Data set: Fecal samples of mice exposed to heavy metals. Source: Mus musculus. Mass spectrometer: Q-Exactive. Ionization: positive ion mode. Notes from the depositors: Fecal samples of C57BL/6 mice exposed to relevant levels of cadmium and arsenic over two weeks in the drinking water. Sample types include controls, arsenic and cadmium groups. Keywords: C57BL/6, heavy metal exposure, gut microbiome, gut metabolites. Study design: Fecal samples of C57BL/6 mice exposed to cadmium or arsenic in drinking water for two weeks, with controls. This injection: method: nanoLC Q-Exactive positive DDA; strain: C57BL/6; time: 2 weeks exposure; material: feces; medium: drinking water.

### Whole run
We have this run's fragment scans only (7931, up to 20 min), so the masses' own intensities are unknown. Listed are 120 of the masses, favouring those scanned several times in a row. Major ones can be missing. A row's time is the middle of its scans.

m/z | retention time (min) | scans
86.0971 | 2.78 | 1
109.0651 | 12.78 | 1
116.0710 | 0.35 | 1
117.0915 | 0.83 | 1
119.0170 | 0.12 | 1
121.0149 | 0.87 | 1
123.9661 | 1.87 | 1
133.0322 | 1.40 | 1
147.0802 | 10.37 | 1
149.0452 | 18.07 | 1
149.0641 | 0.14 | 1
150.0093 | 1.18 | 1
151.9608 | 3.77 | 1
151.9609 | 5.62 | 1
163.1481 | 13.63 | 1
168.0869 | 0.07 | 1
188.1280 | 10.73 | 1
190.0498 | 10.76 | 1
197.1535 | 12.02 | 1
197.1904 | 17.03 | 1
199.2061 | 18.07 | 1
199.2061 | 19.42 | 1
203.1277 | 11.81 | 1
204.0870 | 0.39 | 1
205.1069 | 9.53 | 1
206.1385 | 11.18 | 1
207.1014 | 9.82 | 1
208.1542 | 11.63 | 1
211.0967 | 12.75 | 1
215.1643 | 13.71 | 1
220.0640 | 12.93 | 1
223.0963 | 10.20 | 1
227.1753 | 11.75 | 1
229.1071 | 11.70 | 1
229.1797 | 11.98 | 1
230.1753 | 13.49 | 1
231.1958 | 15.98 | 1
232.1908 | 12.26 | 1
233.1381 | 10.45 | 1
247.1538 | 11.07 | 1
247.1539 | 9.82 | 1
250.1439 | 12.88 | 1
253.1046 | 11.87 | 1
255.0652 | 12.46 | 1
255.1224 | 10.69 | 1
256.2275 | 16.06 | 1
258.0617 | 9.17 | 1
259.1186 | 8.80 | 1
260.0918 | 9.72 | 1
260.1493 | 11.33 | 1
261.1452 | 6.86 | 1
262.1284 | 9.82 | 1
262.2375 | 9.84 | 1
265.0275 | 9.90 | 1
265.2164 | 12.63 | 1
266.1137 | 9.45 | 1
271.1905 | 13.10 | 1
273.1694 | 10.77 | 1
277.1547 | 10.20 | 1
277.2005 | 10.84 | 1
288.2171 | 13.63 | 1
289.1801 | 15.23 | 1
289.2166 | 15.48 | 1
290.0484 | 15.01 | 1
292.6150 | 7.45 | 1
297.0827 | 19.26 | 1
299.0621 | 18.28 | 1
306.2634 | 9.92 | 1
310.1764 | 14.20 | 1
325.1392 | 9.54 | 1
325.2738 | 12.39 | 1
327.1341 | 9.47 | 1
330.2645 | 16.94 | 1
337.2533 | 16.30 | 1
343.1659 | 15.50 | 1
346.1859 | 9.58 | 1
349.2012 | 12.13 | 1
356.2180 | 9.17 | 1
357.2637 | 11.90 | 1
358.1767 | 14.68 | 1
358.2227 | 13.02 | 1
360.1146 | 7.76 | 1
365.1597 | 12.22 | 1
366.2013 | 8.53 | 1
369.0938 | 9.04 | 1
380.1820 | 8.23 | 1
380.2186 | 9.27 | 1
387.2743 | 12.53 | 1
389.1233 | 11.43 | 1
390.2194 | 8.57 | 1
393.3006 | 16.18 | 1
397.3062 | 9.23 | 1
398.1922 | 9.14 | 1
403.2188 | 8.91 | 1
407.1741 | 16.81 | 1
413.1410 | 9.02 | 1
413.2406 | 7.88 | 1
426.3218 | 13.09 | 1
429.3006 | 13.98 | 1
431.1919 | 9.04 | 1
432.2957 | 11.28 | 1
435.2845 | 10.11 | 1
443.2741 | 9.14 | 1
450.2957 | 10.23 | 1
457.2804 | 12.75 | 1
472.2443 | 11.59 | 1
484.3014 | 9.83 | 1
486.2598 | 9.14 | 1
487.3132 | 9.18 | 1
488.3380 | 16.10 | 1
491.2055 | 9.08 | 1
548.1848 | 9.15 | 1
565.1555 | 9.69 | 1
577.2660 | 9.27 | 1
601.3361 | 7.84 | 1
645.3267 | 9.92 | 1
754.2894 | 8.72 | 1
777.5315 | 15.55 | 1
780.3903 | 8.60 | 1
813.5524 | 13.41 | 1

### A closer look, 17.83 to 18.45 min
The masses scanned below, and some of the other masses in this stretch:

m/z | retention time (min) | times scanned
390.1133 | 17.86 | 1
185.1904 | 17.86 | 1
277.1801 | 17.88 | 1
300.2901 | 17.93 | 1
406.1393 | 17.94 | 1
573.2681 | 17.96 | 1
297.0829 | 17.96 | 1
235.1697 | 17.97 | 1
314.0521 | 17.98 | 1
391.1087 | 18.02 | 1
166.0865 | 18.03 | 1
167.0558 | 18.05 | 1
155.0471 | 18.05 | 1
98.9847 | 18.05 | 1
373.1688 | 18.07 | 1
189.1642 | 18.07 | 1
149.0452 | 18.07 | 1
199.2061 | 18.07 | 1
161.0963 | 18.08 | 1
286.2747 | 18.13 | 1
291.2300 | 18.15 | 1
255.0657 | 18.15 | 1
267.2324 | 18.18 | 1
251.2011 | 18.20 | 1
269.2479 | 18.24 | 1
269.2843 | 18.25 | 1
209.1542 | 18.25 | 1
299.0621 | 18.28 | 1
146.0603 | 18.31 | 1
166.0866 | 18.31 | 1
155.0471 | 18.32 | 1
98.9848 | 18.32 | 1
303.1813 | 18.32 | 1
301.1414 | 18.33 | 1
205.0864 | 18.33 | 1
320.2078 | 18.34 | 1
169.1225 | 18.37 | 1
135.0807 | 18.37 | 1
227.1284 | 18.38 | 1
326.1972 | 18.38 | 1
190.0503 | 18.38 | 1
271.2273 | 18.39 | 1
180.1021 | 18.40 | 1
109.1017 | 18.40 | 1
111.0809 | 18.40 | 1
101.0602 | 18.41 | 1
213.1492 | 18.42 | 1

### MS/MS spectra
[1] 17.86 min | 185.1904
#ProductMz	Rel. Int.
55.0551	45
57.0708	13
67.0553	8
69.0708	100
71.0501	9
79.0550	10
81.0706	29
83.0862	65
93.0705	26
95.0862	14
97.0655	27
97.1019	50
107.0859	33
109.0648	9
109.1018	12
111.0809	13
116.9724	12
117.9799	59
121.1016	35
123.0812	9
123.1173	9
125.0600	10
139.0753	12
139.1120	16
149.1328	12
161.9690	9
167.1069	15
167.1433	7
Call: Ion C12H25O+, likely [M+H]+ of C12H24O; structure open. Confidence 0.95.
Assigned peaks: 55.0551: C4H7+; 57.0708: C4H9+; 67.0553: C5H7+; 69.0708: C5H9+; 71.0501: C4H7O+; 81.0706: C6H9+; 83.0862: C6H11+; 95.0862: C7H11+; 97.1019: C7H13+ (C5H12O lost); 123.1173: C9H15+

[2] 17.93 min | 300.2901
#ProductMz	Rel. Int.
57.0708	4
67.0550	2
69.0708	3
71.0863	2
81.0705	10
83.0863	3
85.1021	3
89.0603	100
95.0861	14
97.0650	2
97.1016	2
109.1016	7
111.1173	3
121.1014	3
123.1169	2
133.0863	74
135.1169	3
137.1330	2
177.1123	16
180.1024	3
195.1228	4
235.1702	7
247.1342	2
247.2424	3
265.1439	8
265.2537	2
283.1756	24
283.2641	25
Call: The ion is C18H38NO2+. Confidence 1.00.
Assigned peaks: 81.0705: C6H9+; 95.0861: C7H11+; 109.1016: C8H13+; 283.2641: C18H35O2+ (NH3 lost)

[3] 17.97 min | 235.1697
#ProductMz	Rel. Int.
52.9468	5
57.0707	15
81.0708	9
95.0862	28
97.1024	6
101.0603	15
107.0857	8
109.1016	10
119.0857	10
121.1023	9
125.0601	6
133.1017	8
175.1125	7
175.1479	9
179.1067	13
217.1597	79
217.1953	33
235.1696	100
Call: Ion C15H23O2+, likely [M+H]+ of C15H22O2; structure open. Confidence 0.91. Likely class: Prenol lipids.
Candidates for C15H22O2 [M+H]+, with the chance of each: 0.34 Valerenic acid, CC(=CC1CCC(C)C2CCC(C)=C12)C(=O)O; 0.03 Costic acid, C=C(C(=O)O)C1CCC2(C)CCCC(=C)C2C1; 0.63 something else
Assigned peaks: 57.0707: C4H9+; 81.0708: C6H9+; 95.0862: C7H11+; 97.1024: C7H13+; 101.0603: C5H9O2+; 107.0857: C8H11+; 109.1016: C8H13+; 119.0857: C9H11+; 121.1023: C9H13+; 125.0601: C7H9O2+; 133.1017: C10H13+; 175.1125: C12H15O+ (C3H8O lost); 175.1479: C13H19+ (C2H4O2 lost); 179.1067: C11H15O2+ (C4H8 lost); 217.1597: C15H21O+ (H2O lost); 235.1696: C15H23O2+ precursor

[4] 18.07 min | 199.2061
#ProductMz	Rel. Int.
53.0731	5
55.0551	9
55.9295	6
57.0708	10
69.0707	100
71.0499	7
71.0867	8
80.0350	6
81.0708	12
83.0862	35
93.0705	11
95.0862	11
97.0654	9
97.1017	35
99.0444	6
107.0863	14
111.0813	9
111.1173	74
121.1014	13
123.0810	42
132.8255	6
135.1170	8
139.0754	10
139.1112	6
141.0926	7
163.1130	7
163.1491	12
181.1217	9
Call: Ion C13H27O+, likely [M+H]+ of C13H26O; structure open. Confidence 0.91.
Assigned peaks: 55.0551: C4H7+; 57.0708: C4H9+; 69.0707: C5H9+; 71.0499: C4H7O+; 71.0867: C5H11+; 81.0708: C6H9+; 83.0862: C6H11+; 95.0862: C7H11+; 97.1017: C7H13+; 111.1173: C8H15+ (C5H12O lost)

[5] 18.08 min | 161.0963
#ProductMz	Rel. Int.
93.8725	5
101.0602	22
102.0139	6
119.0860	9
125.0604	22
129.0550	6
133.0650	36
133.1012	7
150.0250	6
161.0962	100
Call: The ion is C11H13O+.

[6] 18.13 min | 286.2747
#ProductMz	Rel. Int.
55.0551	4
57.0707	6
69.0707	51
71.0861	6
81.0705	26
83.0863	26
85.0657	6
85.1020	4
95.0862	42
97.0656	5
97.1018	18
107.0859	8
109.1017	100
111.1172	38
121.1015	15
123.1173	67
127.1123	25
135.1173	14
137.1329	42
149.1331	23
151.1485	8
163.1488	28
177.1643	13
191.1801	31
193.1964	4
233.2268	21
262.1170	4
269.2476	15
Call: Ion C17H36NO2+, likely [M+NH4]+ of C17H32O2; structure open. Confidence 0.97.
Assigned peaks: 55.0551: C4H7+; 57.0707: C4H9+; 69.0707: C5H9+; 71.0861: C5H11+; 81.0705: C6H9+; 83.0863: C6H11+; 85.0657: C5H9O+; 85.1020: C6H13+; 95.0862: C7H11+; 97.0656: C6H9O+; 97.1018: C7H13+; 107.0859: C8H11+; 109.1017: C8H13+; 111.1172: C8H15+; 121.1015: C9H13+; 123.1173: C9H15+; 127.1123: C8H15O+; 135.1173: C10H15+; 137.1329: C10H17+; 149.1331: C11H17+; 151.1485: C11H19+; 191.1801: C14H23+; 233.2268: C17H29+ (2 H2O + NH3 lost); 269.2476: C17H33O2+ (NH3 lost)

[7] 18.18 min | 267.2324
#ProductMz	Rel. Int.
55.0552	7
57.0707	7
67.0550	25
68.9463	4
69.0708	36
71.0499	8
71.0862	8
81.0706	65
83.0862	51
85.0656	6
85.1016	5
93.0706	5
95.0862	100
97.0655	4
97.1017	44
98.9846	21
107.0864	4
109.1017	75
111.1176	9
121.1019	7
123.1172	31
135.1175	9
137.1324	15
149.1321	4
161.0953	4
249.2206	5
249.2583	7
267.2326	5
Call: The ion is C17H31O2+. Confidence 0.98.
Assigned peaks: 55.0552: C4H7+; 57.0707: C4H9+; 67.0550: C5H7+; 69.0708: C5H9+; 71.0499: C4H7O+; 71.0862: C5H11+; 81.0706: C6H9+; 83.0862: C6H11+; 85.0656: C5H9O+; 85.1016: C6H13+; 93.0706: C7H9+; 95.0862: C7H11+; 97.0655: C6H9O+; 97.1017: C7H13+; 109.1017: C8H13+; 111.1176: C8H15+; 121.1019: C9H13+; 123.1172: C9H15+; 135.1175: C10H15+; 137.1324: C10H17+; 267.2326: C17H31O2+ precursor

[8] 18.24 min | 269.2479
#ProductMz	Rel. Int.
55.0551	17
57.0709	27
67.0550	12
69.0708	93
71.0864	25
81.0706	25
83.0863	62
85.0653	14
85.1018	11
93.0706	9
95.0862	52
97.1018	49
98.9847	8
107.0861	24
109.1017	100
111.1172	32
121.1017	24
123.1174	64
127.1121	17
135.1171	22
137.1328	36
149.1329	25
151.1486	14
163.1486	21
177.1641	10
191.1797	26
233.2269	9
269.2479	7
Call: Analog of FA 16:1; mass difference +14.0157, +CH2. (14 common, 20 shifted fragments) Likely C17H32O2, observed as [M+H]+. Probably one more CH2 (methylated form or homolog); the site is not known. The link is tentative.
Assigned peaks: 55.0551: C4H7+; 57.0709: C4H9+; 67.0550: C5H7+; 69.0708: C5H9+; 71.0864: C5H11+; 81.0706: C6H9+; 83.0863: C6H11+; 85.0653: C5H9O+; 85.1018: C6H13+; 93.0706: C7H9+; 95.0862: C7H11+; 97.1018: C7H13+; 107.0861: C8H11+; 109.1017: C8H13+; 111.1172: C8H15+; 121.1017: C9H13+; 123.1174: C9H15+; 127.1121: C8H15O+; 135.1171: C10H15+; 137.1328: C10H17+; 151.1486: C11H19+; 191.1797: C14H23+; 269.2479: C17H33O2+ precursor

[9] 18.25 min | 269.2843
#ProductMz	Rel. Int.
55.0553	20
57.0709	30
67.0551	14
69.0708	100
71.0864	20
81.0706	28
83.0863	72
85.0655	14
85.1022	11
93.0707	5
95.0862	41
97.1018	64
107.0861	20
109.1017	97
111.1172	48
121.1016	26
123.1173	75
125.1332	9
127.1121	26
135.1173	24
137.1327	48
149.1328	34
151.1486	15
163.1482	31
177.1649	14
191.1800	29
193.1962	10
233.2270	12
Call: Ion C18H37O+, likely [M+H]+ of C18H36O; structure open. Confidence 0.92.
Assigned peaks: 55.0553: C4H7+; 57.0709: C4H9+; 67.0551: C5H7+; 69.0708: C5H9+; 71.0864: C5H11+; 81.0706: C6H9+; 83.0863: C6H11+; 85.0655: C5H9O+; 85.1022: C6H13+; 95.0862: C7H11+; 97.1018: C7H13+; 109.1017: C8H13+; 111.1172: C8H15+; 123.1173: C9H15+; 125.1332: C9H17+; 127.1121: C8H15O+; 137.1327: C10H17+

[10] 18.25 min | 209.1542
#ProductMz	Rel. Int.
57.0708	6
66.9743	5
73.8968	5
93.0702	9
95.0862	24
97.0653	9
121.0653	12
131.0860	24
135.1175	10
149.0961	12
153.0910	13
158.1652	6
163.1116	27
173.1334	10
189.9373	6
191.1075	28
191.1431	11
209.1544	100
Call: The ion is C13H21O2+. Confidence 0.99.
Assigned peaks: 57.0708: C4H9+; 93.0702: C7H9+; 95.0862: C7H11+; 97.0653: C6H9O+; 121.0653: C8H9O+ (C5H12O lost); 131.0860: C10H11+; 135.1175: C10H15+ (C3H6O2 lost); 149.0961: C10H13O+ (C3H8O lost); 153.0910: C9H13O2+ (C4H8 lost); 163.1116: C11H15O+ (C2H6O lost); 173.1334: C13H17+ (2 H2O lost); 191.1431: C13H19O+ (H2O lost); 209.1544: C13H21O2+ precursor

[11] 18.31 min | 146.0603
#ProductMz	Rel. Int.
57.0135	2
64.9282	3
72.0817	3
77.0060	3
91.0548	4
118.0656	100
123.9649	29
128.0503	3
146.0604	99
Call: The ion is C9H8NO+. Confidence 1.00.
Assigned peaks: 91.0548: C7H7+ (C2HNO lost); 118.0656: C8H8N+ (CO lost); 146.0604: C9H8NO+ precursor

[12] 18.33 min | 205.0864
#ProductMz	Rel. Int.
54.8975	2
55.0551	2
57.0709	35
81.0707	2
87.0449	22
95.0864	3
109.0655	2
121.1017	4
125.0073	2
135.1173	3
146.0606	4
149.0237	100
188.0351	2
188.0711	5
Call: The ion is C12H13O3+. Confidence 1.00.
Assigned peaks: 57.0709: C4H9+; 87.0449: C4H7O2+; 149.0237: C8H5O3+ (C4H8 lost)

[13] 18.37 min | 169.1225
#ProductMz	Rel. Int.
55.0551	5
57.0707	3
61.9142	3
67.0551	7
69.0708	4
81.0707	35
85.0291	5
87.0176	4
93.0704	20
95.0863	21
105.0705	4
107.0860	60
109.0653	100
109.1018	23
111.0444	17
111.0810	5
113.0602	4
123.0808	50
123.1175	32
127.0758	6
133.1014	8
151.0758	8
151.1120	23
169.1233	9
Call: Ion C10H17O2+, likely [M+H]+ of C10H16O2; structure open. Confidence 0.93.
Candidates for C10H16O2 [M+H]+, with the chance of each: 0.11 diosphenol, CC1=C(O)C(=O)C(C(C)C)CC1; 0.05 Geranic acid, CC(C)=CCCC(C)=CC(=O)O; 0.04 Massoia lactone, CCCCCC1CC=CC(=O)O1; 0.80 something else
Assigned peaks: 55.0551: C4H7+; 67.0551: C5H7+; 81.0707: C6H9+ (C4H8O2 lost); 85.0291: C4H5O2+ (C6H12 lost); 93.0704: C7H9+ (C3H8O2 lost); 95.0863: C7H11+ (C3H6O2 lost); 105.0705: C8H9+; 107.0860: C8H11+ (C2H6O2 lost); 109.0653: C7H9O+ (C3H8O lost); 109.1018: C8H13+ (C2H4O2 lost); 111.0444: C6H7O2+ (C4H10 lost); 111.0810: C7H11O+ (C3H6O lost); 113.0602: C6H9O2+ (C4H8 lost); 123.0808: C8H11O+ (C2H6O lost); 123.1175: C9H15+ (CH2O2 lost); 127.0758: C7H11O2+ (C3H6 lost); 133.1014: C10H13+ (2 H2O lost); 151.1120: C10H15O+ (H2O lost); 169.1233: C10H17O2+ precursor

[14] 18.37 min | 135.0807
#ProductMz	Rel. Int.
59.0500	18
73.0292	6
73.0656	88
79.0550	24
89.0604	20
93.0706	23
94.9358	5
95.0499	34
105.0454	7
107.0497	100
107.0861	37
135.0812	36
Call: The ion is C9H11O+. Confidence 1.00.
Assigned peaks: 59.0500: C3H7O+ (C6H4 lost); 79.0550: C6H7+ (C3H4O lost); 93.0706: C7H9+ (C2H2O lost); 95.0499: C6H7O+ (C3H4 lost); 107.0497: C7H7O+ (C2H4 lost); 107.0861: C8H11+ (CO lost); 135.0812: C9H11O+ precursor

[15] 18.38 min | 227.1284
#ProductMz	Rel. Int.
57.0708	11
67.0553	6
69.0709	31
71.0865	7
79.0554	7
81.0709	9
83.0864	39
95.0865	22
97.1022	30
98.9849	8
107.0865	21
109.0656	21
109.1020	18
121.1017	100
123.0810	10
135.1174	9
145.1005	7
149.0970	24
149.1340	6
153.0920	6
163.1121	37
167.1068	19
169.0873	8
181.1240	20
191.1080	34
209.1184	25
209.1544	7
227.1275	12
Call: Ion C12H19O4+, likely [M+H]+ of C12H18O4; structure open. Confidence 0.91.
Candidates for C12H18O4 [M+H]+, with the chance of each: 0.07 3,7-Dimethyl-2E,6E-decadien-1,10-dioic acid, CC(=CC(=O)O)CCC=C(C)CCC(=O)O; 0.03 [(2E,6E)-8-acetyloxyocta-2,6-dienyl] acetate, CC(=O)OCC=CCCC=CCOC(C)=O; 0.90 something else
Assigned peaks: 57.0708: C4H9+; 67.0553: C5H7+; 69.0709: C5H9+; 71.0865: C5H11+; 79.0554: C6H7+; 81.0709: C6H9+; 83.0864: C6H11+; 95.0865: C7H11+; 97.1022: C7H13+; 107.0865: C8H11+; 109.0656: C7H9O+; 109.1020: C8H13+; 121.1017: C9H13+; 123.0810: C8H11O+; 135.1174: C10H15+ (C2H4O4 lost); 149.0970: C10H13O+ (C2H6O3 lost); 149.1340: C11H17+ (CH2O4 lost); 153.0920: C9H13O2+ (C3H6O2 lost); 163.1121: C11H15O+ (CH2O2 + H2O lost); 167.1068: C10H15O2+ (C2H4O2 lost); 169.0873: C9H13O3+ (C3H6O lost); 181.1240: C11H17O2+ (CH2O2 lost); 191.1080: C12H15O2+ (2 H2O lost); 209.1184: C12H17O3+ (H2O lost); 227.1275: C12H19O4+ precursor

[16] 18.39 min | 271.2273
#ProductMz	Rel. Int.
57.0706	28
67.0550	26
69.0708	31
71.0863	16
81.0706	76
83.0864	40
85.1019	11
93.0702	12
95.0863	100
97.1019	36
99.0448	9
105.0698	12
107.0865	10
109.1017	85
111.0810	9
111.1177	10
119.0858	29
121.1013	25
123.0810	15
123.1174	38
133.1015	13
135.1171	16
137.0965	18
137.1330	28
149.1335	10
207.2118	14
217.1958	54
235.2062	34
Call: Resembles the [M+H]+ spectrum of 8-hydroxy-8-(3-octyloxiran-2-yl)octanoic acid (CCCCCCCCC1OC1C(O)CCCCCCC(=O)O, m/z 315.2530); the precursor differs by -C2H4O. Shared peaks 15, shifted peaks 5. Likely C16H30O3, observed as [M+H]+. The scaffold is a hypothesis.
Assigned peaks: 57.0706: C4H9+; 67.0550: C5H7+; 69.0708: C5H9+; 71.0863: C5H11+; 81.0706: C6H9+; 83.0864: C6H11+; 93.0702: C7H9+; 95.0863: C7H11+; 97.1019: C7H13+; 105.0698: C8H9+; 107.0865: C8H11+; 109.1017: C8H13+; 111.1177: C8H15+; 121.1013: C9H13+; 123.1174: C9H15+; 133.1015: C10H13+; 135.1171: C10H15+; 137.1330: C10H17+; 217.1958: C16H25+ (3 H2O lost); 235.2062: C16H27O+ (2 H2O lost)

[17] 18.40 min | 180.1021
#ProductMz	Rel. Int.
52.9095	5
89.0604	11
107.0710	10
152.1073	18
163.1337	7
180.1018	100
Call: Ion C10H14NO2+, likely [M+H]+ of C10H13NO2; structure open. Confidence 0.98.
Candidates for C10H13NO2 [M+H]+, with the chance of each: 0.48 fusaric acid, CCCCc1ccc(C(=O)O)nc1; 0.06 3,4-diethyl-1H-pyrrole-2,5-dicarbaldehyde, CCc1c(C=O)[nH]c(C=O)c1CC; 0.06 3-methyl-4-propyl-1H-pyrrole-2,5-dicarbaldehyde, CCCc1c(C=O)[nH]c(C=O)c1C; 0.40 something else
Assigned peaks: 152.1073: C9H14NO+ (CO lost); 180.1018: C10H14NO2+ precursor

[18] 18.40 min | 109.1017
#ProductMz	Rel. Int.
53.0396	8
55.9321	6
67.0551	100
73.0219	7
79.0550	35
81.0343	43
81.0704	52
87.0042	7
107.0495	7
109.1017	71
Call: The ion is C8H13+. Confidence 1.00.
Assigned peaks: 53.0396: C4H5+ (C4H8 lost); 67.0551: C5H7+ (C3H6 lost); 79.0550: C6H7+ (C2H6 lost); 81.0704: C6H9+ (C2H4 lost); 109.1017: C8H13+ precursor

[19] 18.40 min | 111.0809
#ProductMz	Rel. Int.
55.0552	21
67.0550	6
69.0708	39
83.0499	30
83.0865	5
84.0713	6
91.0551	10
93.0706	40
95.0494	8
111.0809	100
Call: The ion is C7H11O+. Confidence 1.00.
Assigned peaks: 55.0552: C4H7+ (C3H4O lost); 67.0550: C5H7+ (C2H4O lost); 69.0708: C5H9+ (C2H2O lost); 83.0499: C5H7O+ (C2H4 lost); 83.0865: C6H11+ (CO lost); 93.0706: C7H9+ (H2O lost); 95.0494: C6H7O+ (CH4 lost); 111.0809: C7H11O+ precursor

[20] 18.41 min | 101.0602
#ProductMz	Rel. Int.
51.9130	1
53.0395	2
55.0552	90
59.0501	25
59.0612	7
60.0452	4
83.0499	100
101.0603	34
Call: The ion is C5H9O2+. Confidence 1.00.
Assigned peaks: 55.0552: C4H7+ (CH2O2 lost); 59.0501: C3H7O+ (C2H2O lost); 83.0499: C5H7O+ (H2O lost); 101.0603: C5H9O2+ precursor

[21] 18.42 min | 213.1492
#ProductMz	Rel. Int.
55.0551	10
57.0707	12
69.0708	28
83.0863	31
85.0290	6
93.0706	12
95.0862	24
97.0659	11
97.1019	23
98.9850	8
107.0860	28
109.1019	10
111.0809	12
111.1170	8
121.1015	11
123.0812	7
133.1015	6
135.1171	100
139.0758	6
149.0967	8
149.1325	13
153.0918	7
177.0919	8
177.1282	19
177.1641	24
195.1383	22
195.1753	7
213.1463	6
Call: Level 3: related to FA 12:3, with +H2O (+18.0106 Da). 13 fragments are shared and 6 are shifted. Ion formula C12H21O3+. The link is tentative.
Assigned peaks: 55.0551: C4H7+; 69.0708: C5H9+; 83.0863: C6H11+; 93.0706: C7H9+; 95.0862: C7H11+; 97.0659: C6H9O+; 107.0860: C8H11+; 109.1019: C8H13+; 111.0809: C7H11O+; 121.1015: C9H13+ (C3H8O3 lost); 123.0812: C8H11O+ (C4H10O2 lost); 133.1015: C10H13+; 135.1171: C10H15+ (C2H6O3 lost); 139.0758: C8H11O2+ (C4H10O lost); 149.1325: C11H17+ (CH2O2 + H2O lost); 153.0918: C9H13O2+ (C3H8O lost); 177.1282: C12H17O+ (2 H2O lost); 195.1383: C12H19O2+ (H2O lost)

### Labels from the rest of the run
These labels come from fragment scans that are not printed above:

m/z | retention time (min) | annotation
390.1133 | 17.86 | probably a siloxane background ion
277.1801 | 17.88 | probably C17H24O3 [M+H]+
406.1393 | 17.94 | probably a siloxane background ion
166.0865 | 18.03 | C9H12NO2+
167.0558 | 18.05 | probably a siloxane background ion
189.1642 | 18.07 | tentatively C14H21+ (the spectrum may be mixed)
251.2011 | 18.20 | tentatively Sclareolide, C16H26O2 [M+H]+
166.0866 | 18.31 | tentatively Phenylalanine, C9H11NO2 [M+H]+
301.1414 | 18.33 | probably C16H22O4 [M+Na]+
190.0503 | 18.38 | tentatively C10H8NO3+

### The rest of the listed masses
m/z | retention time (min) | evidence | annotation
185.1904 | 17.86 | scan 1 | probably C12H24O [M+H]+
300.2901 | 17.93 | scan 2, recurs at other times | C18H38NO2+ (perhaps background, or a peak's tail)
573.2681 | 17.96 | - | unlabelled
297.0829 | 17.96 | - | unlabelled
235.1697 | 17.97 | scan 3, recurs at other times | probably C15H22O2 [M+H]+ (perhaps background, or a peak's tail)
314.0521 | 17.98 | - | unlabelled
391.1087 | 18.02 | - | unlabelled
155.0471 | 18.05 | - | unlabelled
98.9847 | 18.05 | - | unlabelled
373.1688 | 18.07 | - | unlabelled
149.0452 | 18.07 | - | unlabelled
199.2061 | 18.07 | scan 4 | probably C13H26O [M+H]+
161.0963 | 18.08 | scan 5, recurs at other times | probably C11H13O+ (perhaps background, or a peak's tail)
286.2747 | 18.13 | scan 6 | probably C17H32O2 [M+NH4]+
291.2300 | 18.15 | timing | probably [M+Na]+ of the molecule that gives 286.2747 (C17H32O2)
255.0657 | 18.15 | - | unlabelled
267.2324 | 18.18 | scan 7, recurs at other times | C17H31O2+ (perhaps background, or a peak's tail)
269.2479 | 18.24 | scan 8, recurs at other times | probably C17H32O2 [M+H]+ (perhaps background, or a peak's tail)
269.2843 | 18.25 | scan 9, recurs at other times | probably C18H36O [M+H]+ (perhaps background, or a peak's tail)
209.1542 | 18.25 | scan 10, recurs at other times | C13H21O2+ (perhaps background, or a peak's tail)
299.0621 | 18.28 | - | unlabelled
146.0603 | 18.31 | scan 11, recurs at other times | C9H8NO+ (perhaps background, or a peak's tail)
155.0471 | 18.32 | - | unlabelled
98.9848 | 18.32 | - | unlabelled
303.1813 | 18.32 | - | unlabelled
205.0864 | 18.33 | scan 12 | C12H13O3+
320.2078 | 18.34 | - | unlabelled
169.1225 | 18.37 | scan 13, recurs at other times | probably C10H16O2 [M+H]+ (perhaps background, or a peak's tail)
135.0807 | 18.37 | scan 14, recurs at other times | C9H11O+ (perhaps background, or a peak's tail)
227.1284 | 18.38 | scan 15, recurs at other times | probably C12H18O4 [M+H]+ (perhaps background, or a peak's tail)
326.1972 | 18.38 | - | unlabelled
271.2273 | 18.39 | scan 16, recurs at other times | probably C16H30O3 [M+H]+ (perhaps background, or a peak's tail)
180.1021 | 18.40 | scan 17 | probably C10H13NO2 [M+H]+
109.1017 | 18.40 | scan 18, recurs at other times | C8H13+ (perhaps background, or a peak's tail)
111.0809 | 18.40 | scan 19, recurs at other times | C7H11O+ (perhaps background, or a peak's tail)
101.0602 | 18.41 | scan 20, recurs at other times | C5H9O2+ (perhaps background, or a peak's tail)
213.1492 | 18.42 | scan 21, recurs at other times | C12H21O3+ (perhaps background, or a peak's tail)

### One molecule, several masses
- At 18.13 min, 2 masses probably come from one molecule, C17H32O2: 286.2747 [M+NH4]+ and 291.2300 [M+Na]+.